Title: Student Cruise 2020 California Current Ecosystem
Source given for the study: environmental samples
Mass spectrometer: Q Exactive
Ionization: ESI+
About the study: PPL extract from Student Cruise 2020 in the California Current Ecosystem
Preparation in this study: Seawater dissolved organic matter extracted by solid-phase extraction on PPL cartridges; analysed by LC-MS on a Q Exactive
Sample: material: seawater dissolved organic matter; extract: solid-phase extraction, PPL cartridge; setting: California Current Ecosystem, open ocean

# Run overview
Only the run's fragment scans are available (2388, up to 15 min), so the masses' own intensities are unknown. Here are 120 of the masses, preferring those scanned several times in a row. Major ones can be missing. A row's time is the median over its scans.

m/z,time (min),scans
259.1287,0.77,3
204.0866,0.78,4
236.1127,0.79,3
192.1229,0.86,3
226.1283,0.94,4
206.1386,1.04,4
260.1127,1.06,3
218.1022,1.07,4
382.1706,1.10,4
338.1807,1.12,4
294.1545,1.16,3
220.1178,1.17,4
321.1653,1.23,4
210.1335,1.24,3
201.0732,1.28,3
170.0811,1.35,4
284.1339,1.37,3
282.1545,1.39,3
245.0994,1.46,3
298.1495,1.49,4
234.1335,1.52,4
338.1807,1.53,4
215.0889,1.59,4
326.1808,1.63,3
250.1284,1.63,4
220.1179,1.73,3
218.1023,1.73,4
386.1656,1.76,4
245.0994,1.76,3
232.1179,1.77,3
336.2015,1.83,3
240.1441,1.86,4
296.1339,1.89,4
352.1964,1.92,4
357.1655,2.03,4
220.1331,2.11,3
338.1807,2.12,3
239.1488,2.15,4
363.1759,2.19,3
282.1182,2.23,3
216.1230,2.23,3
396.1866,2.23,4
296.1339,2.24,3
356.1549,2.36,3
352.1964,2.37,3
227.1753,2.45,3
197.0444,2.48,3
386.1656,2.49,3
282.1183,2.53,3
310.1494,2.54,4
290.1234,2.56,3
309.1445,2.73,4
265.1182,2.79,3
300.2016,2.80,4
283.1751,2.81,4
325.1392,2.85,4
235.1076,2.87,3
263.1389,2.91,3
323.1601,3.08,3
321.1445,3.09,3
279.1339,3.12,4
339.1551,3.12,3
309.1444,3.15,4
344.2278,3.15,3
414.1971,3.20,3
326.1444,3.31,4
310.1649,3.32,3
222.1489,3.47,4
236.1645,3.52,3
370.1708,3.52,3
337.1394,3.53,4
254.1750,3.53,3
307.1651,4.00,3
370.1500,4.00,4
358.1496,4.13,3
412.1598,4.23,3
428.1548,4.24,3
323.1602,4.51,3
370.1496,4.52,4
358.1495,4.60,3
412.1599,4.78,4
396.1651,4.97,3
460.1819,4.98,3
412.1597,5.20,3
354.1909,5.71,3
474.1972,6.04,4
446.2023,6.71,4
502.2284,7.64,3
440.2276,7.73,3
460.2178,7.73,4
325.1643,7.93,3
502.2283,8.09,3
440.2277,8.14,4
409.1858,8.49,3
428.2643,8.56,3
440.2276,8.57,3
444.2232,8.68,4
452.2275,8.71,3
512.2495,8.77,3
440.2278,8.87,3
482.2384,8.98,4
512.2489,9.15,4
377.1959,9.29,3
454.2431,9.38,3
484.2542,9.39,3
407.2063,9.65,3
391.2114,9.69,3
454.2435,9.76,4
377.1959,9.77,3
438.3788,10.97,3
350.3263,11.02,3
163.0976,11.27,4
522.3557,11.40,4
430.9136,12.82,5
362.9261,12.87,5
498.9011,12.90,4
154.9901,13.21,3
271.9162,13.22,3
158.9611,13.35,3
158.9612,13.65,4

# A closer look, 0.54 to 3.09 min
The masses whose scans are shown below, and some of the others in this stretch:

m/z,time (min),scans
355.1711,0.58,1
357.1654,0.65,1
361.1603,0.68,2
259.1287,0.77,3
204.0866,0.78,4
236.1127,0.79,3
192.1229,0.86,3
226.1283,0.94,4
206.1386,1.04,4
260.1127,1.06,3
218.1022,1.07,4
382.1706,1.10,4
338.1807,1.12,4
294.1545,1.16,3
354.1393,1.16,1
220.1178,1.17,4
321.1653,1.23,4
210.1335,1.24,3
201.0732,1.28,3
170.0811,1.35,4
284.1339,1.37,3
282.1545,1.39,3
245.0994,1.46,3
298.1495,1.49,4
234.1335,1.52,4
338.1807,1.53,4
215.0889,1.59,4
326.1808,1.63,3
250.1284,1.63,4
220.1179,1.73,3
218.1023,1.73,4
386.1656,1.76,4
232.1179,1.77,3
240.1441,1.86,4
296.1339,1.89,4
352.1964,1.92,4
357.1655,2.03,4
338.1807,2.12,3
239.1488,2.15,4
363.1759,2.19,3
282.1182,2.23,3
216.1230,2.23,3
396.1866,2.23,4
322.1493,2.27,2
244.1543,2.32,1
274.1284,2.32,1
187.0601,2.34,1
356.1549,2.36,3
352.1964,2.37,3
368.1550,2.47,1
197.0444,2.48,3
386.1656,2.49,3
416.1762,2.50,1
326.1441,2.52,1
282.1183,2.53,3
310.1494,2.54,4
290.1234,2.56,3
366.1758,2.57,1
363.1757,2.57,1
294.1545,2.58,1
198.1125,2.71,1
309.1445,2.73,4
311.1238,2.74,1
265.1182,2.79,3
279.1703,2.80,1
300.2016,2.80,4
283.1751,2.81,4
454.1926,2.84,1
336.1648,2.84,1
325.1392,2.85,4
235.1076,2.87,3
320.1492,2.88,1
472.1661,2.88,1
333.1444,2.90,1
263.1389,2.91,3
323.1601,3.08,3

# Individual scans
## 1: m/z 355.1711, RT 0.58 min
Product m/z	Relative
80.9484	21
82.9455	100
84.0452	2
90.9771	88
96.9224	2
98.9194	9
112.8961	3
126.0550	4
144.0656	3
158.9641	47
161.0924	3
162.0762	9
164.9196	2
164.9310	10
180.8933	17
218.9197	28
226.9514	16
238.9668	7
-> The ion is C13H27N2O9+. A better scan would help confirm this. Much of the strong signal is not assigned to this ion.

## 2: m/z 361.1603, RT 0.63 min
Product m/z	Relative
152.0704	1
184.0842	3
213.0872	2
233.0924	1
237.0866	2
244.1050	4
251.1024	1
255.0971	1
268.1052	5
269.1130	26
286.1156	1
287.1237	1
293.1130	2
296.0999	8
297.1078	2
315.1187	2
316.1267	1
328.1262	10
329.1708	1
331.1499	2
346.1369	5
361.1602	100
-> C15H25N2O8+; most likely C15H24N2O8 as [M+H]+. No structure assigned.

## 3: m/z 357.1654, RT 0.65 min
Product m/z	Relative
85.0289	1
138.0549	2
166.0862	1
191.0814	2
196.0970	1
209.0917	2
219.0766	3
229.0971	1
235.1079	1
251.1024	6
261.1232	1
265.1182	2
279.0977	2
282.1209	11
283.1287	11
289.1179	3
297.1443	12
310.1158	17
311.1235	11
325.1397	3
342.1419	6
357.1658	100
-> Tentative composition C16H25N2O7+.

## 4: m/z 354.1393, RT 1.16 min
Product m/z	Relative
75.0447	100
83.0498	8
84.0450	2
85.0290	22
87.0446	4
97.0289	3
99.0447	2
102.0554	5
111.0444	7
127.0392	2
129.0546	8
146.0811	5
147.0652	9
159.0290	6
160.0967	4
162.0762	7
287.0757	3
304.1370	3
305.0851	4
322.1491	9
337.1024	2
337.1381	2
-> [M+NH4]+ of C13H20O10; a weak lead is COC1OC(C)C(O)C(O)C1OC1OC(C(=O)O)=CC(O)C1O or something close to it.
Assigned peaks: m/z 162.0762 C6H12NO4+ | m/z 159.0290 C6H7O5+ | m/z 147.0652 C6H11O4+ | m/z 129.0546 C6H9O3+ | m/z 111.0444 C6H7O2+ | m/z 85.0290 C4H5O2+ | m/z 83.0498 C5H7O+ | m/z 75.0447 C3H7O2+

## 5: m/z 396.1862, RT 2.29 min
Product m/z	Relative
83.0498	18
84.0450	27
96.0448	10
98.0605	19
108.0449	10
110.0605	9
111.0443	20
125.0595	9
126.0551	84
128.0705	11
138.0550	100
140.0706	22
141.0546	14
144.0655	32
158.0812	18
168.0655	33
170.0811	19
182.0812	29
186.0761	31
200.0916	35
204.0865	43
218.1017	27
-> [M+H]+ of C16H29NO10; a weak lead is COC1OC(C)C(OC2OC(CO)C(O)C(OC)C2NC(C)=O)C(O)C1O or something close to it.
Assigned peaks: m/z 204.0865 C8H14NO5+ | m/z 200.0916 C9H14NO4+ | m/z 186.0761 C8H12NO4+ | m/z 182.0812 C9H12NO3+ | m/z 170.0811 C8H12NO3+ | m/z 168.0655 C8H10NO3+ | m/z 158.0812 C7H12NO3+ | m/z 144.0655 C6H10NO3+ | m/z 141.0546 C7H9O3+ | m/z 140.0706 C7H10NO2+ | m/z 138.0550 C7H8NO2+ | m/z 128.0705 C6H10NO2+ | m/z 126.0551 C6H8NO2+ | m/z 125.0595 C7H9O2+ | m/z 111.0443 C6H7O2+ | m/z 110.0605 C6H8NO+ | m/z 108.0449 C6H6NO+ | m/z 98.0605 C5H8NO+ | m/z 96.0448 C5H6NO+ | m/z 84.0450 C4H6NO+ | m/z 83.0498 C5H7O+

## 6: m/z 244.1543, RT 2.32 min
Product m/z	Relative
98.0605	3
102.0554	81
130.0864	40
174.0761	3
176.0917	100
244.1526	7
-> The ion is C12H22NO4+.
Assigned peaks: m/z 244.1526 precursor | m/z 176.0917 C7H14NO4+ (C5H8 lost) | m/z 130.0864 C6H12NO2+ | m/z 102.0554 C4H8NO2+

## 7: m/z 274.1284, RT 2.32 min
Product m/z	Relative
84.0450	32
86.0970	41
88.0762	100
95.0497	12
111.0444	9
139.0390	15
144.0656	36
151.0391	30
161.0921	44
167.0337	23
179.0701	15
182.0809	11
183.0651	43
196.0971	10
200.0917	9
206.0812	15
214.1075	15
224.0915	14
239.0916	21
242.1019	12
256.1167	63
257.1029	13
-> The ion is C12H20NO6+.
Assigned peaks: m/z 257.1029 C12H17O6+ (NH3 lost) | m/z 239.0916 C12H15O5+ (H2O + NH3 lost) | m/z 224.0915 C11H14NO4+ | m/z 214.1075 C10H16NO4+ (C2H4O2 lost) | m/z 206.0812 C11H12NO3+ | m/z 200.0917 C9H14NO4+ (C3H6O2 lost) | m/z 196.0971 C10H14NO3+ (C2H6O3 lost) | m/z 183.0651 C9H11O4+ (C3H9NO2 lost) | m/z 182.0809 C9H12NO3+ (C3H8O3 lost) | m/z 179.0701 C10H11O3+ | m/z 144.0656 C6H10NO3+ | m/z 139.0390 C7H7O3+ | m/z 111.0444 C6H7O2+ | m/z 95.0497 C6H7O+ | m/z 88.0762 C4H10NO+ | m/z 86.0970 C5H12N+ | m/z 84.0450 C4H6NO+

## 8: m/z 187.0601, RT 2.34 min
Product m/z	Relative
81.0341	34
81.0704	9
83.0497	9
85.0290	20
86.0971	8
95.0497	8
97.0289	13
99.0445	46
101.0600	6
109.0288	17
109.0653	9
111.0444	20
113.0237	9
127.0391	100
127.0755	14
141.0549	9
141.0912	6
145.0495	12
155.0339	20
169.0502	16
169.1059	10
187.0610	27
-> The ion is C8H11O5+.
Assigned peaks: m/z 187.0610 precursor | m/z 169.0502 C8H9O4+ (H2O lost) | m/z 155.0339 C7H7O4+ (CH4O lost) | m/z 145.0495 C6H9O4+ (C2H2O lost) | m/z 141.0549 C7H9O3+ (CH2O2 lost) | m/z 127.0391 C6H7O3+ (C2H4O2 lost) | m/z 113.0237 C5H5O3+ (C3H6O2 lost) | m/z 111.0444 C6H7O2+ (C2H4O3 lost) | m/z 109.0653 C7H9O+ (CH2O4 lost) | m/z 109.0288 C6H5O2+ (C2H6O3 lost) | m/z 101.0600 C5H9O2+ (C3H2O3 lost) | m/z 99.0445 C5H7O2+ (C3H4O3 lost) | m/z 97.0289 C5H5O2+ (C3H6O3 lost) | m/z 95.0497 C6H7O+ (C2H4O4 lost) | m/z 85.0290 C4H5O2+ | m/z 83.0497 C5H7O+ | m/z 81.0704 C6H9+ | m/z 81.0341 C5H5O+

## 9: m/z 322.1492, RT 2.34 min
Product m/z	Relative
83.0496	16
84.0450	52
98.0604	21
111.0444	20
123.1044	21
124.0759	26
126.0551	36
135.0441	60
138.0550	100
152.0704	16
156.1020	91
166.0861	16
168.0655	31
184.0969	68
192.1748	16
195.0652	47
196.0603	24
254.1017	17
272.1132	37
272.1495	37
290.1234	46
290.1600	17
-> C13H24NO8+; most likely C13H23NO8 as [M+H]+. No structure assigned.
Assigned peaks: m/z 290.1234 C12H20NO7+ (CH4O lost) | m/z 272.1132 C12H18NO6+ | m/z 195.0652 C10H11O4+ | m/z 184.0969 C9H14NO3+ | m/z 168.0655 C8H10NO3+ | m/z 166.0861 C9H12NO2+ | m/z 156.1020 C8H14NO2+ | m/z 152.0704 C8H10NO2+ | m/z 138.0550 C7H8NO2+ | m/z 135.0441 C8H7O2+ | m/z 126.0551 C6H8NO2+ | m/z 124.0759 C7H10NO+ | m/z 111.0444 C6H7O2+ | m/z 98.0604 C5H8NO+ | m/z 84.0450 C4H6NO+ | m/z 83.0496 C5H7O+

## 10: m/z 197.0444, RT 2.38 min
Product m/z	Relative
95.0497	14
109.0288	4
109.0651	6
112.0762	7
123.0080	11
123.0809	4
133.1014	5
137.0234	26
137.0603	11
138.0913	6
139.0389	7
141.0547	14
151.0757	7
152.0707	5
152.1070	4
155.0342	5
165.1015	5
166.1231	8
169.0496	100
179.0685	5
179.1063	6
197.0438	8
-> The ion is C9H9O5+.
Assigned peaks: m/z 197.0438 precursor | m/z 169.0496 C8H9O4+ (CO lost) | m/z 155.0342 C7H7O4+ (C2H2O lost) | m/z 141.0547 C7H9O3+ (C2O2 lost) | m/z 139.0389 C7H7O3+ (C2H2O2 lost) | m/z 137.0234 C7H5O3+ (C2H4O2 lost) | m/z 109.0651 C7H9O+ (C2O4 lost) | m/z 109.0288 C6H5O2+ (C3H4O3 lost) | m/z 95.0497 C6H7O+

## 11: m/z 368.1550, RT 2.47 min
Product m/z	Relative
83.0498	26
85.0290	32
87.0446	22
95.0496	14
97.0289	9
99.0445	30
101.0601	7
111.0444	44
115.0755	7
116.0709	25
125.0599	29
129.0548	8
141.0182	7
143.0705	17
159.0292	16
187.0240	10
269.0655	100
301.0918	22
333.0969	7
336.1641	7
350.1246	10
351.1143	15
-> The ion is C14H26NO10+.
Assigned peaks: m/z 301.0918 C13H17O8+ | m/z 269.0655 C12H13O7+ | m/z 187.0240 C7H7O6+ | m/z 159.0292 C6H7O5+ | m/z 143.0705 C7H11O3+ | m/z 141.0182 C6H5O4+ | m/z 129.0548 C6H9O3+ | m/z 125.0599 C7H9O2+ | m/z 115.0755 C6H11O2+ | m/z 111.0444 C6H7O2+ | m/z 101.0601 C5H9O2+ | m/z 99.0445 C5H7O2+ | m/z 97.0289 C5H5O2+ | m/z 95.0496 C6H7O+ | m/z 87.0446 C4H7O2+ | m/z 85.0290 C4H5O2+ | m/z 83.0498 C5H7O+

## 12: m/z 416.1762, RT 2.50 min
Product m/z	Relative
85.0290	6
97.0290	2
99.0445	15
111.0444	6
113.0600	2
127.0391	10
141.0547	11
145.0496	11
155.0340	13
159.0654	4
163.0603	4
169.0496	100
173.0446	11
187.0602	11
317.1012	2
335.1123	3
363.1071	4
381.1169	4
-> C15H30NO12+; most likely C15H26O12 as [M+NH4]+. No structure assigned.
Assigned peaks: m/z 187.0602 C8H11O5+ | m/z 173.0446 C7H9O5+ | m/z 169.0496 C8H9O4+ | m/z 159.0654 C7H11O4+ | m/z 155.0340 C7H7O4+ | m/z 145.0496 C6H9O4+ | m/z 141.0547 C7H9O3+ | m/z 127.0391 C6H7O3+ | m/z 111.0444 C6H7O2+ | m/z 99.0445 C5H7O2+ | m/z 85.0290 C4H5O2+

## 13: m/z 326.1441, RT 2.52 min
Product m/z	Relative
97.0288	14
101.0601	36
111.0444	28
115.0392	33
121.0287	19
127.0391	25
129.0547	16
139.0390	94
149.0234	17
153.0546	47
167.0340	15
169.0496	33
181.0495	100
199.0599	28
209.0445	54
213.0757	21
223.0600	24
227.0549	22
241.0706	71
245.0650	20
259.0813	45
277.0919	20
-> C12H24NO9+; most likely C12H20O9 as [M+NH4]+. No structure assigned.
Assigned peaks: m/z 277.0919 C11H17O8+ | m/z 259.0813 C11H15O7+ | m/z 241.0706 C11H13O6+ | m/z 227.0549 C10H11O6+ | m/z 223.0600 C11H11O5+ | m/z 213.0757 C10H13O5+ | m/z 209.0445 C10H9O5+ | m/z 199.0599 C9H11O5+ | m/z 181.0495 C9H9O4+ | m/z 169.0496 C8H9O4+ | m/z 167.0340 C8H7O4+ | m/z 153.0546 C8H9O3+ | m/z 149.0234 C8H5O3+ | m/z 139.0390 C7H7O3+ | m/z 129.0547 C6H9O3+ | m/z 127.0391 C6H7O3+ | m/z 121.0287 C7H5O2+ | m/z 115.0392 C5H7O3+ | m/z 111.0444 C6H7O2+ | m/z 101.0601 C5H9O2+ | m/z 97.0288 C5H5O2+

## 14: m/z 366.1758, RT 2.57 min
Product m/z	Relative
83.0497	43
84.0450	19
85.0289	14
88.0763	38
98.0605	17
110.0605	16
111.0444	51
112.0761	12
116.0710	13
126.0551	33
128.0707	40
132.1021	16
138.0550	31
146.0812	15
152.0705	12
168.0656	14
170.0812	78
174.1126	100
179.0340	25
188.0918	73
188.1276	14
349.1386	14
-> The ion is C15H28NO9+.
Assigned peaks: m/z 188.0918 C8H14NO4+ | m/z 179.0340 C9H7O4+ | m/z 174.1126 C8H16NO3+ | m/z 170.0812 C8H12NO3+ | m/z 168.0656 C8H10NO3+ | m/z 152.0705 C8H10NO2+ | m/z 146.0812 C6H12NO3+ | m/z 138.0550 C7H8NO2+ | m/z 132.1021 C6H14NO2+ | m/z 128.0707 C6H10NO2+ | m/z 126.0551 C6H8NO2+ | m/z 116.0710 C5H10NO2+ | m/z 112.0761 C6H10NO+ | m/z 111.0444 C6H7O2+ | m/z 110.0605 C6H8NO+ | m/z 98.0605 C5H8NO+ | m/z 88.0763 C4H10NO+ | m/z 85.0289 C4H5O2+ | m/z 84.0450 C4H6NO+ | m/z 83.0497 C5H7O+

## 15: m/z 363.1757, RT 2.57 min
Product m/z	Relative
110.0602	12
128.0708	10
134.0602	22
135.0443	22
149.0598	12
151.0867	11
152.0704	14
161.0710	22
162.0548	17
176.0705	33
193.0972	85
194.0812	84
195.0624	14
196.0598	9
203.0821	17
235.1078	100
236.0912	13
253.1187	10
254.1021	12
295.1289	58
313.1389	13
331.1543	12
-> C15H27N2O8+; most likely C15H26N2O8 as [M+H]+. No structure assigned.
Assigned peaks: m/z 295.1289 C14H19N2O5+ | m/z 254.1021 C12H16NO5+ | m/z 253.1187 C12H17N2O4+ | m/z 235.1078 C12H15N2O3+ | m/z 195.0624 C5H11N2O6+ | m/z 194.0812 C10H12NO3+ | m/z 193.0972 C10H13N2O2+ | m/z 176.0705 C10H10NO2+ | m/z 162.0548 C9H8NO2+ | m/z 161.0710 C9H9N2O+ | m/z 152.0704 C8H10NO2+ | m/z 151.0867 C8H11N2O+ | m/z 149.0598 C9H9O2+ | m/z 135.0443 C8H7O2+ | m/z 134.0602 C8H8NO+ | m/z 128.0708 C6H10NO2+ | m/z 110.0602 C6H8NO+
Ranked candidates for C15H26N2O8 [M+H]+: COC(=O)C1(OC)CC(O)C(NC(C)=O)C(C(NC(C)=O)C(C)O)O1 (in silico) 13% | something else 87%

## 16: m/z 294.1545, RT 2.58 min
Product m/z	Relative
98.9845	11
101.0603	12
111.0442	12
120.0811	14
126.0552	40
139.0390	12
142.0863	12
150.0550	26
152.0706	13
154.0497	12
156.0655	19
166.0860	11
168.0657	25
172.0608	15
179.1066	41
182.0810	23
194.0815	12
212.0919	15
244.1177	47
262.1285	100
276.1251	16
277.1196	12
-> C12H24NO7+; most likely C12H23NO7 as [M+H]+. No structure assigned.
Assigned peaks: m/z 262.1285 C11H20NO6+ (CH4O lost) | m/z 244.1177 C11H18NO5+ | m/z 212.0919 C10H14NO4+ | m/z 194.0815 C10H12NO3+ | m/z 182.0810 C9H12NO3+ | m/z 179.1066 C11H15O2+ | m/z 166.0860 C9H12NO2+ | m/z 156.0655 C7H10NO3+ | m/z 154.0497 C7H8NO3+ | m/z 152.0706 C8H10NO2+ | m/z 150.0550 C8H8NO2+ | m/z 142.0863 C7H12NO2+ | m/z 139.0390 C7H7O3+ | m/z 126.0552 C6H8NO2+ | m/z 120.0811 C8H10N+ | m/z 111.0442 C6H7O2+ | m/z 101.0603 C5H9O2+

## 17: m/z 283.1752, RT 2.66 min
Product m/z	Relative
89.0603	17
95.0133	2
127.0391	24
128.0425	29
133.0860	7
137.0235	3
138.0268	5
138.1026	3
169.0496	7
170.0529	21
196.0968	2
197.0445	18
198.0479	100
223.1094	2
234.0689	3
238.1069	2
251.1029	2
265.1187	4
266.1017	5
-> The ion is C12H27O7+. Much of the strong signal is not assigned to this ion.

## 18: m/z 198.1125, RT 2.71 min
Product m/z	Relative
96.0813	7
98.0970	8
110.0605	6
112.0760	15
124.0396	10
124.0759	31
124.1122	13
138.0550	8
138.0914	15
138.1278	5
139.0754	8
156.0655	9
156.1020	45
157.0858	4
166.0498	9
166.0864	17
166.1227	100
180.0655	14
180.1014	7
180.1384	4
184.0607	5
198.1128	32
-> The ion is C10H16NO3+.
Assigned peaks: m/z 198.1128 precursor | m/z 166.0864 C9H12NO2+ (CH4O lost) | m/z 156.1020 C8H14NO2+ (C2H2O lost) | m/z 156.0655 C7H10NO3+ (C3H6 lost) | m/z 139.0754 C8H11O2+ (C2H5NO lost) | m/z 138.0914 C8H12NO+ (C2H4O2 lost) | m/z 138.0550 C7H8NO2+ (C3H8O lost) | m/z 124.1122 C8H14N+ (C2H2O3 lost) | m/z 124.0759 C7H10NO+ (C3H6O2 lost) | m/z 124.0396 C6H6NO2+ (C4H10O lost) | m/z 112.0760 C6H10NO+ (C4H6O2 lost) | m/z 110.0605 C6H8NO+ (C4H8O2 lost) | m/z 98.0970 C6H12N+ | m/z 96.0813 C6H10N+

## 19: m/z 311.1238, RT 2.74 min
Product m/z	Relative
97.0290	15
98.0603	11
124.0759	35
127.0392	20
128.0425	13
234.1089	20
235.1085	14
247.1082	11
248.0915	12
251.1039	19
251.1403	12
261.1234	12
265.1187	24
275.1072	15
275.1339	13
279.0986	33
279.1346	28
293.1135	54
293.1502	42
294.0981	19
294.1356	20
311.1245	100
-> The ion is C14H19N2O6+.
Assigned peaks: m/z 311.1245 precursor | m/z 294.0981 C14H16NO6+ (NH3 lost) | m/z 293.1135 C14H17N2O5+ (H2O lost) | m/z 279.0986 C13H15N2O5+ (CH4O lost) | m/z 265.1187 C13H17N2O4+ (CH2O2 lost) | m/z 251.1039 C12H15N2O4+ (C2H4O2 lost) | m/z 248.0915 C13H14NO4+ (CH5NO2 lost) | m/z 247.1082 C13H15N2O3+ (CH2O2 + H2O lost) | m/z 235.1085 C12H15N2O3+ (C2H4O3 lost) | m/z 127.0392 C6H7O3+ | m/z 124.0759 C7H10NO+ | m/z 98.0603 C5H8NO+ | m/z 97.0290 C5H5O2+

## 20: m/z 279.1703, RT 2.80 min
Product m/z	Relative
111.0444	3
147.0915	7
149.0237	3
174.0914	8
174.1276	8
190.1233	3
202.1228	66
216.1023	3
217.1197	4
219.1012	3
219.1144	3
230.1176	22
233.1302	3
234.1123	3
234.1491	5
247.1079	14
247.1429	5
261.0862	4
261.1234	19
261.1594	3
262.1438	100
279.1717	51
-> The ion is C15H23N2O3+.
Assigned peaks: m/z 279.1717 precursor | m/z 262.1438 C15H20NO3+ (NH3 lost) | m/z 234.1491 C14H20NO2+ (CH3NO lost) | m/z 230.1176 C14H16NO2+ | m/z 202.1228 C13H16NO+ (C2H7NO2 lost) | m/z 174.1276 C12H16N+ | m/z 174.0914 C11H12NO+ | m/z 147.0915 C9H11N2+

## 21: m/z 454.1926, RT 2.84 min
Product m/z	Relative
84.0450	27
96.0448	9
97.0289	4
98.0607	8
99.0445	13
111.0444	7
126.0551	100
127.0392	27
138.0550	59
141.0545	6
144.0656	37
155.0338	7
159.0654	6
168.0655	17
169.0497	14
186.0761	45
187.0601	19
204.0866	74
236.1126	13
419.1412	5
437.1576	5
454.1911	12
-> C18H32NO12+; most likely C18H31NO12 as [M+H]+. No structure assigned.
Assigned peaks: m/z 454.1911 precursor | m/z 236.1126 C9H18NO6+ | m/z 204.0866 C8H14NO5+ | m/z 187.0601 C8H11O5+ | m/z 186.0761 C8H12NO4+ | m/z 169.0497 C8H9O4+ | m/z 168.0655 C8H10NO3+ | m/z 159.0654 C7H11O4+ | m/z 155.0338 C7H7O4+ | m/z 144.0656 C6H10NO3+ | m/z 141.0545 C7H9O3+ | m/z 138.0550 C7H8NO2+ | m/z 127.0392 C6H7O3+ | m/z 126.0551 C6H8NO2+ | m/z 111.0444 C6H7O2+ | m/z 99.0445 C5H7O2+ | m/z 98.0607 C5H8NO+ | m/z 97.0289 C5H5O2+ | m/z 96.0448 C5H6NO+ | m/z 84.0450 C4H6NO+

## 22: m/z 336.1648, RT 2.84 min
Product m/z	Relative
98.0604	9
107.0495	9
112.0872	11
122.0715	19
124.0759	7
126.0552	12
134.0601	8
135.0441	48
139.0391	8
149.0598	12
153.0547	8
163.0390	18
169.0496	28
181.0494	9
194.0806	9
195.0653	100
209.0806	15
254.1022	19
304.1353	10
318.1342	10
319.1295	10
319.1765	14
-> Probably not a sample metabolite as such: calcium adduct ion, CaC9H29N4O5Na+.

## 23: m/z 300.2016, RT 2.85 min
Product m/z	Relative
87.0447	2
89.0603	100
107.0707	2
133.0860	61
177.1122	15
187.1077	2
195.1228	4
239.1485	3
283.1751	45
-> Best structure, with high confidence: Hexaethylene glycol, OCCOCCOCCOCCOCCOCCO (C12H26O7, [M+NH4]+). Likely class: Organooxygen compounds.
Assigned peaks: m/z 283.1751 C12H27O7+ (NH3 lost) | m/z 195.1228 C8H19O5+ (piece *OCCOCCOCCOCCO) | m/z 133.0860 C6H13O3+ (piece *CCOCCOCCO) | m/z 89.0603 C4H9O2+ (piece *CCOCCO)
Ranked candidates for C12H26O7 [M+NH4]+: Hexaethylene glycol, OCCOCCOCCOCCOCCOCCO 95% | something else 5%

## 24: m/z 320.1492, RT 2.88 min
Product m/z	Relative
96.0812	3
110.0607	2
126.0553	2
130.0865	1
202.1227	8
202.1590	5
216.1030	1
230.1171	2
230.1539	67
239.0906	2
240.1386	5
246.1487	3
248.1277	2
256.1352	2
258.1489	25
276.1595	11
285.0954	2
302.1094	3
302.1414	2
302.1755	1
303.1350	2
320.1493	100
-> C17H22NO5+; most likely C17H21NO5 as [M+H]+. No structure assigned.
Assigned peaks: m/z 320.1493 precursor | m/z 276.1595 C16H22NO3+ (CO2 lost) | m/z 258.1489 C16H20NO2+ (CH2O3 lost) | m/z 240.1386 C16H18NO+ (CH4O4 lost) | m/z 230.1539 C15H20NO+ (C2H2O4 lost) | m/z 202.1590 C14H20N+ | m/z 202.1227 C13H16NO+ | m/z 96.0812 C6H10N+

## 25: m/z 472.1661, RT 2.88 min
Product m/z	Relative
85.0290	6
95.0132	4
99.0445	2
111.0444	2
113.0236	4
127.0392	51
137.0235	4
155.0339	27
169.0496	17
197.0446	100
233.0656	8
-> C17H30NO14+; most likely C17H26O14 as [M+NH4]+. No structure assigned.
Assigned peaks: m/z 233.0656 C9H13O7+ | m/z 197.0446 C9H9O5+ | m/z 169.0496 C8H9O4+ | m/z 155.0339 C7H7O4+ | m/z 137.0235 C7H5O3+ | m/z 127.0392 C6H7O3+ | m/z 95.0132 C5H3O2+ | m/z 85.0290 C4H5O2+

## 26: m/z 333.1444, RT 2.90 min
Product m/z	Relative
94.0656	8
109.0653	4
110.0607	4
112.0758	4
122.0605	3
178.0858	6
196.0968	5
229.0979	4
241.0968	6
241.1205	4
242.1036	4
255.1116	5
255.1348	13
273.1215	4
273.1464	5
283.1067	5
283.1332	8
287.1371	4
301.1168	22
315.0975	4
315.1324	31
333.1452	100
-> Tentative composition C17H21N2O5+. This ion alone may not settle the call.

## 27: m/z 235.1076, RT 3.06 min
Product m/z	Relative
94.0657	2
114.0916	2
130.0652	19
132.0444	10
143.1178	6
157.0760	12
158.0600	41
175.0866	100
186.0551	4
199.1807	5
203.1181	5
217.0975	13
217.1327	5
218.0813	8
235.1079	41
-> The ion is C12H15N2O3+.
Assigned peaks: m/z 235.1079 precursor | m/z 218.0813 C12H12NO3+ (NH3 lost) | m/z 217.0975 C12H13N2O2+ (H2O lost) | m/z 186.0551 C11H8NO2+ | m/z 175.0866 C10H11N2O+ (C2H4O2 lost) | m/z 158.0600 C10H8NO+ (C2H7NO2 lost) | m/z 157.0760 C10H9N2+ (C2H6O3 lost) | m/z 132.0444 C8H6NO+ | m/z 130.0652 C9H8N+

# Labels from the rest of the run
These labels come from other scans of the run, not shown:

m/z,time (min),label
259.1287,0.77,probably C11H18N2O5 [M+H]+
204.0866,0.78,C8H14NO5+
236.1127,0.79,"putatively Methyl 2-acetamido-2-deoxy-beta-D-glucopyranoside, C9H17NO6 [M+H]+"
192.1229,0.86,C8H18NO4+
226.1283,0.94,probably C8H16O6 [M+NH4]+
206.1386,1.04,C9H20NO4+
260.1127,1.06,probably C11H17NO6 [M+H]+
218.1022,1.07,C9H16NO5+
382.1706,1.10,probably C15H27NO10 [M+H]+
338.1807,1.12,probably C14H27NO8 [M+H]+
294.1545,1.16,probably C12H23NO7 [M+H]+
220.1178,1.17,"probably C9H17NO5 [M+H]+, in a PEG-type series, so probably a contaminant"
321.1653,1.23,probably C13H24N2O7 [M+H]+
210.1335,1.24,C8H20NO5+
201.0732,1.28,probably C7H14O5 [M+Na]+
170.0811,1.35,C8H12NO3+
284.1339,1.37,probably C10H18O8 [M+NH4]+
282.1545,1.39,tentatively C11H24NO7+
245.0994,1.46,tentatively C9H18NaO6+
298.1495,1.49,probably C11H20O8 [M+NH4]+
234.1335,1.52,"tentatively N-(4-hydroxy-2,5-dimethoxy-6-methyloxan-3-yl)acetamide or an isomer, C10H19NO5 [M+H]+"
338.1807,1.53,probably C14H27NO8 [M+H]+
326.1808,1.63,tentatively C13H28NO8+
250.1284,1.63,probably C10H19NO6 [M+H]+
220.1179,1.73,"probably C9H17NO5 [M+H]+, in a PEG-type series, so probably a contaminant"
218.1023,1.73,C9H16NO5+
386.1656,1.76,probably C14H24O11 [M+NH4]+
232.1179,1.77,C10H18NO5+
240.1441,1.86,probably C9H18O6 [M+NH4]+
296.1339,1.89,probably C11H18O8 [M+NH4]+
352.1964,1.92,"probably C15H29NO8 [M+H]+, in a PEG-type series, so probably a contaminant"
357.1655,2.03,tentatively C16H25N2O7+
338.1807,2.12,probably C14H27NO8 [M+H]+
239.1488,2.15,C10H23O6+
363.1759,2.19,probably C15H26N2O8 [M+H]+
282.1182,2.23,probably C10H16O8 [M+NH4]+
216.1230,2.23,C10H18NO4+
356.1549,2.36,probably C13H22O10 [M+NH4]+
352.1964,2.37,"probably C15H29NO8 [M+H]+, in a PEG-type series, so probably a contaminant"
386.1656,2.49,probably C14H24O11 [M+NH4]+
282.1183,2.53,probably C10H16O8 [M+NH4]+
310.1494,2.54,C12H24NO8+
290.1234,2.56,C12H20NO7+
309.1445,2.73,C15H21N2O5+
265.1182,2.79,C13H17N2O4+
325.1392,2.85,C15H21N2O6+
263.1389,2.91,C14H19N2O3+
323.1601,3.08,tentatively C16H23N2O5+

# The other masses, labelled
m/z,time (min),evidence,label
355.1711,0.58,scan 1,probably C13H27N2O9+ (the spectrum may be mixed)
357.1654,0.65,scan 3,tentatively C16H25N2O7+
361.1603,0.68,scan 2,probably C15H24N2O8 [M+H]+
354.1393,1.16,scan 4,"tentatively COC1OC(C)C(O)C(O)C1OC1OC(C(=O)O)=CC(O)C1O or an isomer, C13H20O10 [M+NH4]+"
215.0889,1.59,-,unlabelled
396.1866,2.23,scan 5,"tentatively COC1OC(C)C(OC2OC(CO)C(O)C(OC)C2NC(C)=O)C(O)C1O or an isomer, C16H29NO10 [M+H]+"
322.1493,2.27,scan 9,probably C13H23NO8 [M+H]+
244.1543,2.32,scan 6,C12H22NO4+
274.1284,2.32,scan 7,C12H20NO6+
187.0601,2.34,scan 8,C8H11O5+
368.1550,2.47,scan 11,C14H26NO10+
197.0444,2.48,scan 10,C9H9O5+
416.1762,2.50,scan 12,probably C15H26O12 [M+NH4]+
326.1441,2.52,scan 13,probably C12H20O9 [M+NH4]+
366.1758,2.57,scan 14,C15H28NO9+
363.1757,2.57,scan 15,probably C15H26N2O8 [M+H]+
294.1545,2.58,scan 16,probably C12H23NO7 [M+H]+
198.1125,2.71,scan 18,C10H16NO3+
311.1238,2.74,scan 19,C14H19N2O6+
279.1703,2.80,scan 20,C15H23N2O3+
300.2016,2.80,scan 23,"Hexaethylene glycol, C12H26O7 [M+NH4]+, usually a lab contaminant"
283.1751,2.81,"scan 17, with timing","probably [M+H]+ of the molecule that gives 300.2016 (Hexaethylene glycol), usually a lab contaminant"
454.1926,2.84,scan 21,probably C18H31NO12 [M+H]+
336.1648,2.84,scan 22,probably a calcium adduct ion
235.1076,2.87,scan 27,C12H15N2O3+
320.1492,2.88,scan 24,probably C17H21NO5 [M+H]+
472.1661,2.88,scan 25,probably C17H26O14 [M+NH4]+
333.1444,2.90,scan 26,tentatively C17H21N2O5+

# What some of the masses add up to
- At 2.80 min, 2 masses probably come from one molecule, Hexaethylene glycol (C12H26O7), usually a lab contaminant: 300.2016 [M+NH4]+ and 283.1751 [M+H]+.